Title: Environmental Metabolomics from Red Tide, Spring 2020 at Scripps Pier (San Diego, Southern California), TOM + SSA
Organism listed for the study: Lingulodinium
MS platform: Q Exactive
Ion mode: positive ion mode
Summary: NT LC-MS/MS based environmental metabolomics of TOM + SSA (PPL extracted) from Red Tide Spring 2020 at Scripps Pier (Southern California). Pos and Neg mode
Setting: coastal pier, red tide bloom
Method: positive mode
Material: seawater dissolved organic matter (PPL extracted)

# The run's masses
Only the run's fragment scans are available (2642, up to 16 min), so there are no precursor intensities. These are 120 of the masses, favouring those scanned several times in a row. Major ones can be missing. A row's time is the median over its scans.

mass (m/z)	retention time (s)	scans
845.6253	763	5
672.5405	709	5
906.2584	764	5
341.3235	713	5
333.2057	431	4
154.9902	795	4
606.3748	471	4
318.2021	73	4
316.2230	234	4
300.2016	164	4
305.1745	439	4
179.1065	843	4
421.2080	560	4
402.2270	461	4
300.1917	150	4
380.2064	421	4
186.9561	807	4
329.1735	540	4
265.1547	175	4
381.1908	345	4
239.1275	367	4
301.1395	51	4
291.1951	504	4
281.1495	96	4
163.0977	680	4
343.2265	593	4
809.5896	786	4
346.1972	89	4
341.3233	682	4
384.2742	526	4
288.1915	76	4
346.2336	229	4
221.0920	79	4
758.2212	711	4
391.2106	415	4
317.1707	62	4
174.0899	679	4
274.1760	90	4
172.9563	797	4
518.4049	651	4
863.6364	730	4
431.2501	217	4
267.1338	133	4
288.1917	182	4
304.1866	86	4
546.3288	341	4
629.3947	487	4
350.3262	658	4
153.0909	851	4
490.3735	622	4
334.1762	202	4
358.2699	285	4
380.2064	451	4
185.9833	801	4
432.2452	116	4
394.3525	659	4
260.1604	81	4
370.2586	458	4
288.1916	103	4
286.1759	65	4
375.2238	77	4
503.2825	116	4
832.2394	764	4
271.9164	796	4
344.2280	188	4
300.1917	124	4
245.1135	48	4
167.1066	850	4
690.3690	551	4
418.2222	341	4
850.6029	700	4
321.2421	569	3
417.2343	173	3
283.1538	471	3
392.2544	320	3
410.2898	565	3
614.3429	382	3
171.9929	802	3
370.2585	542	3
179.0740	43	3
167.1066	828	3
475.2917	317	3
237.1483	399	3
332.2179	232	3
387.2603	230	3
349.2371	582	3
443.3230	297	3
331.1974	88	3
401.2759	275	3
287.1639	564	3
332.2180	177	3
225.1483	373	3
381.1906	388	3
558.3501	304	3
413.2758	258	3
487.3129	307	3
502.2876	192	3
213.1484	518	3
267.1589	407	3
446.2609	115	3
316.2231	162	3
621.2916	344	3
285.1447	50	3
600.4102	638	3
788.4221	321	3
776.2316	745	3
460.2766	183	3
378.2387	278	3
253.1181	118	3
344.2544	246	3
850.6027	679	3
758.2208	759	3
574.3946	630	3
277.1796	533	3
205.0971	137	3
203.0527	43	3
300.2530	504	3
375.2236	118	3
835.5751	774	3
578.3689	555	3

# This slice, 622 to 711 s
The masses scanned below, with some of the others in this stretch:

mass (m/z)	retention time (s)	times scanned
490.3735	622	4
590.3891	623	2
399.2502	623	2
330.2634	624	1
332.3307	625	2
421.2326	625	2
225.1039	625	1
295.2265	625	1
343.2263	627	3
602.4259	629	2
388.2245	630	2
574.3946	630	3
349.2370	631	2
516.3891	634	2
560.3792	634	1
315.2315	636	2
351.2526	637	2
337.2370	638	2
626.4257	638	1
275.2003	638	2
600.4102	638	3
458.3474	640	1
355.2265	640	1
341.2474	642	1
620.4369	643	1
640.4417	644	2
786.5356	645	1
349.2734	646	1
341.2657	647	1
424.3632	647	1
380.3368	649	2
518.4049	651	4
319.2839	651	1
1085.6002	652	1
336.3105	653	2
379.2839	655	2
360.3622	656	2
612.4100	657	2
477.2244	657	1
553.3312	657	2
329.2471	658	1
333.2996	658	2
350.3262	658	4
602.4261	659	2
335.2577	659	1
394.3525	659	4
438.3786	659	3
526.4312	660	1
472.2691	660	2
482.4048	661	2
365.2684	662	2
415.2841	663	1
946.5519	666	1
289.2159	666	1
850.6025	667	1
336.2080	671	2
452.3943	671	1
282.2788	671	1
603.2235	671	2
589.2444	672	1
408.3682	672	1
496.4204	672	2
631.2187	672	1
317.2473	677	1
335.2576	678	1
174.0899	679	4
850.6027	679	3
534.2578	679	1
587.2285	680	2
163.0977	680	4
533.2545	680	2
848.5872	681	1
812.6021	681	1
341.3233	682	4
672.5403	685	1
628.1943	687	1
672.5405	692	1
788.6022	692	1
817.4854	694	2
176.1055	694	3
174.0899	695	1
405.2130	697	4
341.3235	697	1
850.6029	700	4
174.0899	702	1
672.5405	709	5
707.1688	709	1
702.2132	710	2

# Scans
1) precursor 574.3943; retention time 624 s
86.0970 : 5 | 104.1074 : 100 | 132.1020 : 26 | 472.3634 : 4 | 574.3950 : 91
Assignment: Ranked ion formulas (unconfirmed): C30H56NO9+ 0.84. Under C30H56NO9+: fragment formulas: 472.3634 C26H50NO6+, 132.1020 C6H14NO2+, 104.1074 C5H14NO+, 86.0970 C5H12N+. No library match.

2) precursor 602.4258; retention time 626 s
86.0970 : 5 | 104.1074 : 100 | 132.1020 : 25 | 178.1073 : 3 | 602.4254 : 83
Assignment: Fragments with one fitting formula: 132.1020 C6H14NO2+, 104.1074 C5H14NO+. Often a marker: 104.1074 (choline); isomers are possible. Ranked ion formulas (unconfirmed): C32H60NO9+ 0.75. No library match.

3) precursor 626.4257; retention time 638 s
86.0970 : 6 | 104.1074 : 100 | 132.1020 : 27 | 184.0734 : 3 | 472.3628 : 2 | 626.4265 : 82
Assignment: Ranked ion formulas (unconfirmed): C34H60NO9+ 0.81. Under C34H60NO9+: peaks explained: 132.1020 C6H14NO2+, 104.1074 C5H14NO+, 86.0970 C5H12N+. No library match.

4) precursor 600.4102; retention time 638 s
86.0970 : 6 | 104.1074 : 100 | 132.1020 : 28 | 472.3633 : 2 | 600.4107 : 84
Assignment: Fragments with one fitting formula: 132.1020 C6H14NO2+, 104.1074 C5H14NO+, 86.0970 C5H12N+. Often a marker: 104.1074 (choline); isomers are possible. Ranked ion formulas (unconfirmed): C32H58NO9+ 0.81. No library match.

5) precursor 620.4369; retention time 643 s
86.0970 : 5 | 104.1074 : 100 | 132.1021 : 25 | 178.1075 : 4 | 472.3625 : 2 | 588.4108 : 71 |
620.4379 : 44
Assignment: Precursor loses CH4O to 588.4108. Fragments with one fitting formula: 132.1021 C6H14NO2+, 104.1074 C5H14NO+. Often a marker: 104.1074 (choline); isomers are possible. Ranked ion formulas (unconfirmed): C32H62NO10+ 0.63. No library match.

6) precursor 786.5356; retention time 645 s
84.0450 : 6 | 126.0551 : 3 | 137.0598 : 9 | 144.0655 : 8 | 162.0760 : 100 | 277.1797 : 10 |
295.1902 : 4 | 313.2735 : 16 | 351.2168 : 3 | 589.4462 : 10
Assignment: Fragments with one fitting formula: 162.0760 C6H12NO4+, 144.0655 C6H10NO3+, 137.0598 C8H9O2+. No confident formula. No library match.

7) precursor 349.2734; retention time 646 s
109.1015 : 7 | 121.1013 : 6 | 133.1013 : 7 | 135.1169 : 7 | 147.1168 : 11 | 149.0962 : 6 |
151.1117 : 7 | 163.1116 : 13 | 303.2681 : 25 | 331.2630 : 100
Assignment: Level 3: related to the [M+H-H2O]+ ion of Prostaglandin A1, CCCCCC(O)C=CC1C=CC(=O)C1CCCCCCC(=O)O, with +C2H6 (+30.0470 Da). That gives C22H37O3+. The link is tentative.
Peak assignments: 109.1015 C8H13+ | 121.1013 C9H13+ | 133.1013 C10H13+ | 135.1169 C10H15+ | 147.1168 C11H15+ | 151.1117 C10H15O+ | 163.1116 C11H15O+ | 303.2681 C21H35O+ | 331.2630 C22H35O2+

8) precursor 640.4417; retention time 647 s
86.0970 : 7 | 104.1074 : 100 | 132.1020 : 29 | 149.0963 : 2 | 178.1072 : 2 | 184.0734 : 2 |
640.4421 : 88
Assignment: Fragments with one fitting formula: 132.1020 C6H14NO2+, 104.1074 C5H14NO+, 86.0970 C5H12N+. Often a marker: 104.1074 (choline); isomers are possible. Ranked ion formulas (unconfirmed): C35H62NO9+ 0.84. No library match.

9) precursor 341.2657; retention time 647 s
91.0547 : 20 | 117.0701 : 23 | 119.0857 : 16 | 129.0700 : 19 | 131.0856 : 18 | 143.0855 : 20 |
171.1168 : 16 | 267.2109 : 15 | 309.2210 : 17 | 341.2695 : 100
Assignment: Fragments with one fitting formula: 131.0856 C10H11+, 129.0700 C10H9+, 119.0857 C9H11+, 117.0701 C9H9+, 91.0547 C7H7+. Often a marker: 91.0547 (benzyl or tropylium); isomers are possible. No confident formula. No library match.

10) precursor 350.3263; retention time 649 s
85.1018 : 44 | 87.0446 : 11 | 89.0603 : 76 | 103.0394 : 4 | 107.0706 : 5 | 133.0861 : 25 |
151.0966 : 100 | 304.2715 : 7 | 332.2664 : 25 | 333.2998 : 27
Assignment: C19H44NO4+; most likely C19H40O4 as [M+NH4]+. No structure assigned. Likely class: Organooxygen compounds.
Chance of each structure for C19H40O4 [M+NH4]+: 2-[2-(2-tridecoxyethoxy)ethoxy]ethanol, CCCCCCCCCCCCCOCCOCCOCCO 0.46 | 2-[2-[2-(11-methyldodecoxy)ethoxy]ethoxy]ethanol, CC(C)CCCCCCCCCCOCCOCCOCCO 0.05 | CCCCCCCCCCCCOCCCOCCOCCO (in silico) 0.03 | something else 0.46
Peak assignments: 85.1018 C6H13+ | 87.0446 C4H7O2+ | 107.0706 C4H11O3+ | 151.0966 C6H15O4+ | 333.2998 C19H41O4+

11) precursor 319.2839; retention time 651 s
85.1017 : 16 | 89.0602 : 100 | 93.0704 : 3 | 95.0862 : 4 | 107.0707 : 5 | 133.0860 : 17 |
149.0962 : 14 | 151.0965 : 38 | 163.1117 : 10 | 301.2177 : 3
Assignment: Tentative: Triethylene Glycol Monododecyl Ether (C18H38O4, [M+H]+), CCCCCCCCCCCCOCCOCCOCCO, or a close isomer. Chain, branch and double-bond positions are not determined.
Peak assignments: 85.1017 C6H13+ | 107.0707 C4H11O3+ | 151.0965 C6H15O4+

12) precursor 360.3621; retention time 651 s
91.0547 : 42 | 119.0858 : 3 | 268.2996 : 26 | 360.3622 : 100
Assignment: Cetalkonium, CCCCCCCCCCCCCCCC[N+](C)(C)Cc1ccccc1 or a close isomer (C25H46N, [M]+). Likely class: Benzene and substituted derivatives.
Peak assignments: 91.0547 C7H7+ | 119.0858 C9H11+ | 268.2996 C18H38N+ | 360.3622 C25H46N+ (precursor)

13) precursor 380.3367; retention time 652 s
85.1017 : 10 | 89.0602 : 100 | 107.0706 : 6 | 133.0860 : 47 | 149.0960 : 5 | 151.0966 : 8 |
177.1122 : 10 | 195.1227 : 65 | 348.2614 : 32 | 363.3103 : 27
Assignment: Ion formula C20H46NO5+; adduct and structure open. Another ion of the same compound would help confirm this.
Peak assignments: 85.1017 C6H13+ | 107.0706 C4H11O3+ | 149.0960 C10H13O+ | 151.0966 C6H15O4+ | 195.1227 C8H19O5+ | 363.3103 C20H43O5+

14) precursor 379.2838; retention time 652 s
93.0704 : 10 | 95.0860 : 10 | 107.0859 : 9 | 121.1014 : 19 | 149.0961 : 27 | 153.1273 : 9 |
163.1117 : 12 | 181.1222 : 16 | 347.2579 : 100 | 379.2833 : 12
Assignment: Ion formula C23H39O4+; adduct and structure open.
Peak assignments: 93.0704 C7H9+ | 95.0860 C7H11+ | 107.0859 C8H11+ | 121.1014 C9H13+ | 149.0961 C10H13O+ | 153.1273 C10H17O+ | 163.1117 C11H15O+ | 181.1222 C11H17O2+ | 347.2579 C22H35O3+ | 379.2833 C23H39O4+ (precursor)

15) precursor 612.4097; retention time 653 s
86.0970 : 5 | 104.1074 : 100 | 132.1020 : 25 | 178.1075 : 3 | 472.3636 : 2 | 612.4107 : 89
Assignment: Fragments with one fitting formula: 132.1020 C6H14NO2+, 104.1074 C5H14NO+. Often a marker: 104.1074 (choline); isomers are possible. Ranked ion formulas (unconfirmed): C33H58NO9+ 0.77. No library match.

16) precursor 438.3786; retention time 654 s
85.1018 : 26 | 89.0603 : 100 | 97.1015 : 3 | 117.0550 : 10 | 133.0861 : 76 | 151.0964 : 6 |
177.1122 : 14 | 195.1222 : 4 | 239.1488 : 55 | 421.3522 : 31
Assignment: C23H52NO6+; most likely C23H48O6 as [M+NH4]+. No structure assigned. Likely class: Organooxygen compounds.
Peak assignments: 85.1018 C6H13+ | 117.0550 C5H9O3+ | 151.0964 C6H15O4+ | 195.1222 C8H19O5+ | 239.1488 C10H23O6+ | 421.3522 C23H49O6+

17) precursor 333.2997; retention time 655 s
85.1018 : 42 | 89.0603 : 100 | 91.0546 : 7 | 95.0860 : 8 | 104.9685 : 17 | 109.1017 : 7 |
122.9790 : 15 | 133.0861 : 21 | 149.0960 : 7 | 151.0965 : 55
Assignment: Comes out with scan 10, and together they fit one molecule, C19H40O4, as [M+NH4]+ there and [M+H]+ here. That would make the ion C19H41O4+.
Chance of each structure for C19H40O4 [M+H]+: 2-[2-(2-tridecoxyethoxy)ethoxy]ethanol, CCCCCCCCCCCCCOCCOCCOCCO 0.51 | something else 0.49
Peak assignments: 85.1018 C6H13+ | 91.0546 C7H7+ | 95.0860 C7H11+ | 109.1017 C8H13+ | 151.0965 C6H15O4+

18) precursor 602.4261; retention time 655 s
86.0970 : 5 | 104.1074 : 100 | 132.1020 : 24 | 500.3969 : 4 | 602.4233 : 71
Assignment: Fragments with one fitting formula: 132.1020 C6H14NO2+, 104.1074 C5H14NO+. Often a marker: 104.1074 (choline); isomers are possible. Ranked ion formulas (unconfirmed): C32H60NO9+ 0.57. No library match.

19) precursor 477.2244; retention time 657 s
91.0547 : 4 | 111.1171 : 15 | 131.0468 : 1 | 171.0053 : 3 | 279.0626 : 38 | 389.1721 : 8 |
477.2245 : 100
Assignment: [M+Na]+ of C27H34O6; a weak lead is CC(C)C(=O)OCC(C)(C)C(OC(=O)c1ccccc1C(=O)OCc1ccccc1)C(C)C or something close to it. Likely class: Benzene and substituted derivatives.
Peak assignments: 91.0547 C7H7+ | 111.1171 C8H15+ | 279.0626 C15H12NaO4+ | 389.1721 C23H26NaO4+ | 477.2245 C27H34NaO6+ (precursor)

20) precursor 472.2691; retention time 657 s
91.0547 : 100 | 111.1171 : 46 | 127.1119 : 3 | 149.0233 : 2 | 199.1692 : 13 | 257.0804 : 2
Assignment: Appears at about the same time as scan 19, and together they fit one molecule, C27H34O6, as [M+Na]+ there and [M+NH4]+ here. That would make the ion C27H38NO6+.
Peak assignments: 91.0547 C7H7+ | 111.1171 C8H15+ | 199.1692 C12H23O2+

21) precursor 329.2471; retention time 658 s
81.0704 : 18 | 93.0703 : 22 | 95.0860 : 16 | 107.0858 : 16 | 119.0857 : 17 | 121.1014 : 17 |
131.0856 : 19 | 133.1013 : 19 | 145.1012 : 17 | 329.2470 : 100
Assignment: Ion formula C22H33O2+; adduct and structure open. Likely class: Fatty Acyls.
Peak assignments: 81.0704 C6H9+ | 93.0703 C7H9+ | 95.0860 C7H11+ | 107.0858 C8H11+ | 119.0857 C9H11+ | 121.1014 C9H13+ | 131.0856 C10H11+ | 133.1013 C10H13+ | 145.1012 C11H13+ | 329.2470 C22H33O2+ (precursor)

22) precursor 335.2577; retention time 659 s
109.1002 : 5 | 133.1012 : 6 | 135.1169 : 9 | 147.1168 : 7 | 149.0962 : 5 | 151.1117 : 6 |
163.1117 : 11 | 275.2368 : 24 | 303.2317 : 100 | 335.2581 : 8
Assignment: C21H35O3+; most likely C21H34O3 as [M+H]+. No structure assigned.
Peak assignments: 133.1012 C10H13+ | 135.1169 C10H15+ | 147.1168 C11H15+ | 149.0962 C10H13O+ | 151.1117 C10H15O+ | 163.1117 C11H15O+ | 275.2368 C19H31O+ | 303.2317 C20H31O2+ | 335.2581 C21H35O3+ (precursor)

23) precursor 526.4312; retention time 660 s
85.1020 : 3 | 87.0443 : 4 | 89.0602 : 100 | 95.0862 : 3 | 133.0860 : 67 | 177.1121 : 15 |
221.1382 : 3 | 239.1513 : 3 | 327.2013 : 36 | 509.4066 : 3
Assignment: C27H60NO8+; most likely C27H56O8 as [M+NH4]+. No structure assigned. Likely class: Organooxygen compounds.
Chance of each structure for C27H56O8 [M+NH4]+: CCCCCCCCCCCCCOCCOCCOCCOCCOCCOCCOCCO 0.19 | CCCCCCCCCCCC(C)OCCOCCOCCOCCOCCOCCOCCO (in silico) 0.10 | something else 0.71
Peak assignments: 87.0443 C4H7O2+ | 327.2013 C14H31O8+

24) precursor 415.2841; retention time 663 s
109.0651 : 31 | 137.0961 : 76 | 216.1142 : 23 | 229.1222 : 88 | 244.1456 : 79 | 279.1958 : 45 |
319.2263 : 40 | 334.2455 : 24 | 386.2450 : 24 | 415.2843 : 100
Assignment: Ion formula C26H39O4+; adduct and structure open.
Peak assignments: 109.0651 C7H9O+ | 137.0961 C9H13O+ | 216.1142 C14H16O2+• | 229.1222 C15H17O2+ | 244.1456 C16H20O2+• | 279.1958 C17H27O3+ | 319.2263 C20H31O3+ | 386.2450 C24H34O4+• | 415.2843 C26H39O4+ (precursor)

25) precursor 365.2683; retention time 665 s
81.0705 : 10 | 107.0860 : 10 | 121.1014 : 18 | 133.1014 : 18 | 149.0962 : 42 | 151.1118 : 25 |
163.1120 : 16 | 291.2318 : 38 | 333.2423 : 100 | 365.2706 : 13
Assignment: Ion formula C22H37O4+; adduct and structure open.
Peak assignments: 81.0705 C6H9+ | 107.0860 C8H11+ | 121.1014 C9H13+ | 133.1014 C10H13+ | 149.0962 C10H13O+ | 151.1118 C10H15O+ | 163.1120 C11H15O+ | 291.2318 C19H31O2+ | 333.2423 C21H33O3+ | 365.2706 C22H37O4+ (precursor)

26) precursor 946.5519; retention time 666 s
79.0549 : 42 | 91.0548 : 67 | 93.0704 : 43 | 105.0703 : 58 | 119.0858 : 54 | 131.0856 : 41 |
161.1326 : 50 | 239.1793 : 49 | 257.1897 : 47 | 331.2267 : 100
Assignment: Fragments with one fitting formula: 161.1326 C12H17+, 131.0856 C10H11+, 119.0858 C9H11+, 105.0703 C8H9+, 93.0704 C7H9+, 91.0548 C7H7+. Often a marker: 91.0548 (benzyl or tropylium); isomers are possible. No confident formula. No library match.

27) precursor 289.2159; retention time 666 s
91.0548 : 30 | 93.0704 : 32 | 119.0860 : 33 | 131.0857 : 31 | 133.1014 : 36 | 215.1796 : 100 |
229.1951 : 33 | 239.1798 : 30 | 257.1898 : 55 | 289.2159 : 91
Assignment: Ion formula C19H29O2+; adduct and structure open.
Peak assignments: 91.0548 C7H7+ | 93.0704 C7H9+ | 119.0860 C9H11+ | 131.0857 C10H11+ | 133.1014 C10H13+ | 215.1796 C16H23+ | 229.1951 C17H25+ | 239.1798 C18H23+ | 257.1898 C18H25O+ | 289.2159 C19H29O2+ (precursor)

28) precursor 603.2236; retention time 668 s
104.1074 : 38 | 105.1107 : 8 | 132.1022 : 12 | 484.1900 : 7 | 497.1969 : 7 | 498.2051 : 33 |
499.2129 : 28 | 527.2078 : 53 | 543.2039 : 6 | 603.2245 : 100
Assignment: C35H31N4O6+; most likely C35H30N4O6 as [M+H]+. No structure assigned. Likely class: Tetrapyrroles and derivatives.
Chance of each structure for C35H30N4O6 [M+H]+: C=CC1=C(C)c2cc3[nH]c(cc4nc(c5c6[nH]c(cc1n2)c(C)c6C(=O)C5(O)C(=O)OC)C(C=CC(=O)O)=C4C)c(C)c3C=C 0.37 | C=CC1=C(C)c2cc3[nH]c(c(C=CC4(O)OO4)c3C)c3c4nc(cc5[nH]c(cc1n2)c(C)c5C=C)C(C)=C4C(=O)C3C(=O)OC 0.05 | something else 0.58
Peak assignments: 104.1074 C5H14NO+ | 132.1022 C6H14NO2+ | 484.1900 C33H26NO3+ | 527.2078 C33H27N4O3+ | 543.2039 C33H27N4O4+ | 603.2245 C35H31N4O6+ (precursor)

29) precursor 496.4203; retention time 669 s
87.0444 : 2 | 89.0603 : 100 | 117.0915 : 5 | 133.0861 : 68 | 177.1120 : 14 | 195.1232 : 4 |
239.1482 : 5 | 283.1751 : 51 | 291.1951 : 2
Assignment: C26H58NO7+; most likely C26H54O7 as [M+NH4]+. No structure assigned. Likely class: Organooxygen compounds.
Peak assignments: 117.0915 C6H13O2+ | 239.1482 C10H23O6+ | 283.1751 C12H27O7+

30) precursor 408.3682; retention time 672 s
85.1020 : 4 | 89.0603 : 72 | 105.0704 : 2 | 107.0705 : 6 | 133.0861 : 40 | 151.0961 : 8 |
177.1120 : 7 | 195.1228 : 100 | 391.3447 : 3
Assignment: [M+NH4]+ of C22H46O5; a weak lead is 2-[2-[2-(2-tetradecoxyethoxy)ethoxy]ethoxy]ethanol, CCCCCCCCCCCCCCOCCOCCOCCOCCO or something close to it. Likely class: Organooxygen compounds.
Peak assignments: 107.0705 C4H11O3+ | 151.0961 C6H15O4+ | 195.1228 C8H19O5+

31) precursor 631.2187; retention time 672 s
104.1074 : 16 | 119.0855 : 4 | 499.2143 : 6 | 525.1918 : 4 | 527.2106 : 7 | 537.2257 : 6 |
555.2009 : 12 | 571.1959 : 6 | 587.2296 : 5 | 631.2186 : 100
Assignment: Precursor loses CO2 to 587.2296. Fragments with one fitting formula: 119.0855 C9H11+, 104.1074 C5H14NO+. Often a marker: 104.1074 (choline); isomers are possible. No confident formula. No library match.

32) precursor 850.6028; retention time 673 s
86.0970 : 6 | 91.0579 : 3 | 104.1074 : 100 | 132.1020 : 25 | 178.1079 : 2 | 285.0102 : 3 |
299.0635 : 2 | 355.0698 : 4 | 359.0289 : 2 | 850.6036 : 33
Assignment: Fragments with one fitting formula: 132.1020 C6H14NO2+, 104.1074 C5H14NO+, 86.0970 C5H12N+. Often a marker: 104.1074 (choline); isomers are possible. No confident formula. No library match.

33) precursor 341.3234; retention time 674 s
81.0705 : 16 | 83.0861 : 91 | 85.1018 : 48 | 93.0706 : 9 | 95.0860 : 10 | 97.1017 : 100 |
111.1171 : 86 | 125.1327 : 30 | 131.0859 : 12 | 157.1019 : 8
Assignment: C22H45S+; most likely C22H44S as [M+H]+. No structure assigned.
Peak assignments: 81.0705 C6H9+ | 83.0861 C6H11+ | 85.1018 C6H13+ | 95.0860 C7H11+ | 97.1017 C7H13+ | 111.1171 C8H15+ | 125.1327 C9H17+

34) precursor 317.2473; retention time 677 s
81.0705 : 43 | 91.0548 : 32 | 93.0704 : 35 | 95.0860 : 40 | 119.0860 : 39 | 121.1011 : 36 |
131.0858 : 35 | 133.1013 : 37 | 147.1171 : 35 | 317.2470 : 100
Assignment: Ion formula C21H33O2+; adduct and structure open.
Peak assignments: 81.0705 C6H9+ | 91.0548 C7H7+ | 93.0704 C7H9+ | 95.0860 C7H11+ | 119.0860 C9H11+ | 121.1011 C9H13+ | 131.0858 C10H11+ | 133.1013 C10H13+ | 147.1171 C11H15+ | 317.2470 C21H33O2+ (precursor)

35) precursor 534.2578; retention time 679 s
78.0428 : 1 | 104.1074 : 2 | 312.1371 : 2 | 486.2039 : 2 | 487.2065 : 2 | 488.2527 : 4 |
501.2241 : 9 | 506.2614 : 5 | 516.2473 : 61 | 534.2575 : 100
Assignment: Tentative composition C33H33N4O3+. The selected precursor is its M+1 isotope peak.

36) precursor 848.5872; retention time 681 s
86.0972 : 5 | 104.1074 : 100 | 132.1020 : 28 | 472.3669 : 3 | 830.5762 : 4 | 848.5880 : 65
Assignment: Tentative composition C48H82NO11+.
Peak assignments: 86.0972 C5H12N+ | 104.1074 C5H14NO+ | 132.1020 C6H14NO2+ | 830.5762 C48H80NO10+ | 848.5880 C48H82NO11+ (precursor)

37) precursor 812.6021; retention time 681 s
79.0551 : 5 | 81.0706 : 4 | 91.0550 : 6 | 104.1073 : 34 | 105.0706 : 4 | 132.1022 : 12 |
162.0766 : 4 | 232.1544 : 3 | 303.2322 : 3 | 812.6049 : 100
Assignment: Fragments with one fitting formula: 162.0766 C6H12NO4+, 132.1022 C6H14NO2+, 104.1073 C5H14NO+. Often a marker: 104.1073 (choline); isomers are possible. No confident formula. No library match.

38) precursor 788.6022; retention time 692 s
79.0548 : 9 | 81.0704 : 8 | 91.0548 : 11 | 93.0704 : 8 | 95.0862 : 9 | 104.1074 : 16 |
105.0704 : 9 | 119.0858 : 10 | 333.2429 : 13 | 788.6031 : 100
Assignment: Fragments with one fitting formula: 119.0858 C9H11+, 105.0704 C8H9+, 104.1074 C5H14NO+, 93.0704 C7H9+, 91.0548 C7H7+. Often a marker: 104.1074 (choline), 91.0548 (benzyl or tropylium); isomers are possible. No confident formula. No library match.

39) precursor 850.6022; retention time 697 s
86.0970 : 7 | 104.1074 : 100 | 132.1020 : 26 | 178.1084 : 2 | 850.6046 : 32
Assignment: Fragments with one fitting formula: 132.1020 C6H14NO2+, 104.1074 C5H14NO+, 86.0970 C5H12N+. Often a marker: 104.1074 (choline); isomers are possible. No confident formula. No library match.

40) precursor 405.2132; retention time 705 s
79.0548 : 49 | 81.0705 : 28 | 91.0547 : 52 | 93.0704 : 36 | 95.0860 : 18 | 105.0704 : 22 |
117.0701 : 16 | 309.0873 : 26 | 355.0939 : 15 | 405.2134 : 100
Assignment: Fragments with one fitting formula: 117.0701 C9H9+, 105.0704 C8H9+, 95.0860 C7H11+, 93.0704 C7H9+, 91.0547 C7H7+. Often a marker: 91.0547 (benzyl or tropylium); isomers are possible. No confident formula. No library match.

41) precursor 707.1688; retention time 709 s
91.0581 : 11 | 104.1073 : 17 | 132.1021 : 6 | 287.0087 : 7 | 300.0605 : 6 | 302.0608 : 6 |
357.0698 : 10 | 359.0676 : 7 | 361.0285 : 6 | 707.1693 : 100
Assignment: Fragments with one fitting formula: 132.1021 C6H14NO2+, 104.1073 C5H14NO+. Often a marker: 104.1073 (choline); isomers are possible. No confident formula. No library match.

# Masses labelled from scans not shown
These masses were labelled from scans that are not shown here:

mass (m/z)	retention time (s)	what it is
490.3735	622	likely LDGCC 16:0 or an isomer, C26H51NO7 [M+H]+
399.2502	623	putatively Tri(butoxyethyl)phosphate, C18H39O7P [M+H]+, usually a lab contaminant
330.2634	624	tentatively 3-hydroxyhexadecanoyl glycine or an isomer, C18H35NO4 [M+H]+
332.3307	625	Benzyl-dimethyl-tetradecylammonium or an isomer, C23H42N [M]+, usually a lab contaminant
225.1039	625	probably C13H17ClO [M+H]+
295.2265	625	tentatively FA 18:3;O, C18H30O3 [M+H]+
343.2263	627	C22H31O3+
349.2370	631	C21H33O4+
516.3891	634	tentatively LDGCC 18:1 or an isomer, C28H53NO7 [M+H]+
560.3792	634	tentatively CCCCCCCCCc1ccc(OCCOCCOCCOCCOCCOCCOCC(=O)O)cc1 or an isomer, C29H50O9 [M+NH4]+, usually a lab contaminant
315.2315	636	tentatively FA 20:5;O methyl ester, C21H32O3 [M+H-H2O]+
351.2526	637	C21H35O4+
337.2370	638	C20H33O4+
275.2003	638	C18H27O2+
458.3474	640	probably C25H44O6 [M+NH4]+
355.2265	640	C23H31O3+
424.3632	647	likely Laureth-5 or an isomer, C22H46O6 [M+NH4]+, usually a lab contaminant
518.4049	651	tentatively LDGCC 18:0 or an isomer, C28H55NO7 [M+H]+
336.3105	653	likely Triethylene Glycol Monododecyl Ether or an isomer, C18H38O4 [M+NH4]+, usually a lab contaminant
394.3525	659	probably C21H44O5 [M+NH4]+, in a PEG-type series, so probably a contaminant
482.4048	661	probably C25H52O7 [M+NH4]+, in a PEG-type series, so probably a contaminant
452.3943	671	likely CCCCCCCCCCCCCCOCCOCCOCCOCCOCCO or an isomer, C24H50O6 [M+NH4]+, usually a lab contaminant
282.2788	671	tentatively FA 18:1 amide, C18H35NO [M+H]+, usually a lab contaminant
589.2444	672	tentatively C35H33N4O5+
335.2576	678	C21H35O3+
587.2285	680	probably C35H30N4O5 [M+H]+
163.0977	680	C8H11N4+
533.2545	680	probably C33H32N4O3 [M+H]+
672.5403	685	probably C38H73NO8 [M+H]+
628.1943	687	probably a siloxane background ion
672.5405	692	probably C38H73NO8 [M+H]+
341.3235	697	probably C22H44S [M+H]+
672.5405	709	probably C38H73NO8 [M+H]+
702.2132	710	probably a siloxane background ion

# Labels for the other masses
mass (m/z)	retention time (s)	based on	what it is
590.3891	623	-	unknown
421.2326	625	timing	probably [M+Na]+ of the molecule that gives 399.2502 (putatively Tri(butoxyethyl)phosphate), usually a lab contaminant
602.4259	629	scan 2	unknown
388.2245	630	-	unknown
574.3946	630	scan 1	unknown
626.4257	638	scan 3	unknown
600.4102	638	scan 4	unknown
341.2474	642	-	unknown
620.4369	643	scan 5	unknown
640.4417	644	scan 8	unknown
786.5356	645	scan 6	unknown
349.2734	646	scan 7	C22H37O3+
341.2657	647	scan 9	unknown
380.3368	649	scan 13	probably C20H46NO5+
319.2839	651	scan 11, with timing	probably [M+H]+ of the molecule that gives 336.3105 (likely Triethylene Glycol Monododecyl Ether or an isomer), usually a lab contaminant
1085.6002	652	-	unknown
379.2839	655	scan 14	C23H39O4+
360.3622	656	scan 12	Cetalkonium or an isomer, C25H46N [M]+, usually a lab contaminant
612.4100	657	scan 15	unknown
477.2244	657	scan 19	tentatively CC(C)C(=O)OCC(C)(C)C(OC(=O)c1ccccc1C(=O)OCc1ccccc1)C(C)C or an isomer, C27H34O6 [M+Na]+, usually a lab contaminant
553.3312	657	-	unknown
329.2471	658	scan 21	C22H33O2+
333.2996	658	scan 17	probably C19H40O4 [M+H]+
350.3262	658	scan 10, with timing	probably [M+NH4]+ of the molecule that gives 333.2996 (C19H40O4)
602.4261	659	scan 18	unknown
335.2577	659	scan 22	probably C21H34O3 [M+H]+
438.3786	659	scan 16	probably C23H48O6 [M+NH4]+, in a PEG-type series, so probably a contaminant
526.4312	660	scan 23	probably C27H56O8 [M+NH4]+, in a PEG-type series, so probably a contaminant
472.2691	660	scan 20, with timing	probably [M+NH4]+ of the molecule that gives 477.2244 (C27H34O6), usually a lab contaminant
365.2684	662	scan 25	C22H37O4+
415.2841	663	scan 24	C26H39O4+
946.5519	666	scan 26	unknown
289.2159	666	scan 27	C19H29O2+
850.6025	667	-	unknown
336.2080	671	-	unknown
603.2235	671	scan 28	probably C35H30N4O6 [M+H]+
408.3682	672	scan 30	tentatively 2-[2-[2-(2-tetradecoxyethoxy)ethoxy]ethoxy]ethanol or an isomer, C22H46O5 [M+NH4]+, usually a lab contaminant
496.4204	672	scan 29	probably C26H54O7 [M+NH4]+
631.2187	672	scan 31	unknown
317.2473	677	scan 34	C21H33O2+
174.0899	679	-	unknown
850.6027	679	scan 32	unknown
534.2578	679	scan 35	perhaps an isotope peak of C33H33N4O3+
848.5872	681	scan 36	tentatively C48H82NO11+
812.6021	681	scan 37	unknown
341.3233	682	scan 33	probably C22H44S [M+H]+
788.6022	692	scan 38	unknown
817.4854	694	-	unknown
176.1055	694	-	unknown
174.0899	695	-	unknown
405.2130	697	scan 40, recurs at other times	unknown (perhaps background, or a peak's tail)
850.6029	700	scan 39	unknown
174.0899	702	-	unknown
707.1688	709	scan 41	unknown

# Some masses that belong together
- At 623 s, 2 masses probably come from one molecule, putatively Tri(butoxyethyl)phosphate (C18H39O7P), usually a lab contaminant: 399.2502 [M+H]+ and 421.2326 [M+Na]+.
- At 653 s, 2 masses probably come from one molecule, likely Triethylene Glycol Monododecyl Ether or an isomer (C18H38O4), usually a lab contaminant: 336.3105 [M+NH4]+ and 319.2839 [M+H]+.
- At 657 s, 2 masses probably come from one molecule, tentatively CC(C)C(=O)OCC(C)(C)C(OC(=O)c1ccccc1C(=O)OCc1ccccc1)C(C)C or an isomer (C27H34O6), usually a lab contaminant: 477.2244 [M+Na]+ and 472.2691 [M+NH4]+.
- At 658 s, 2 masses probably come from one molecule, C19H40O4: 333.2996 [M+H]+ and 350.3262 [M+NH4]+.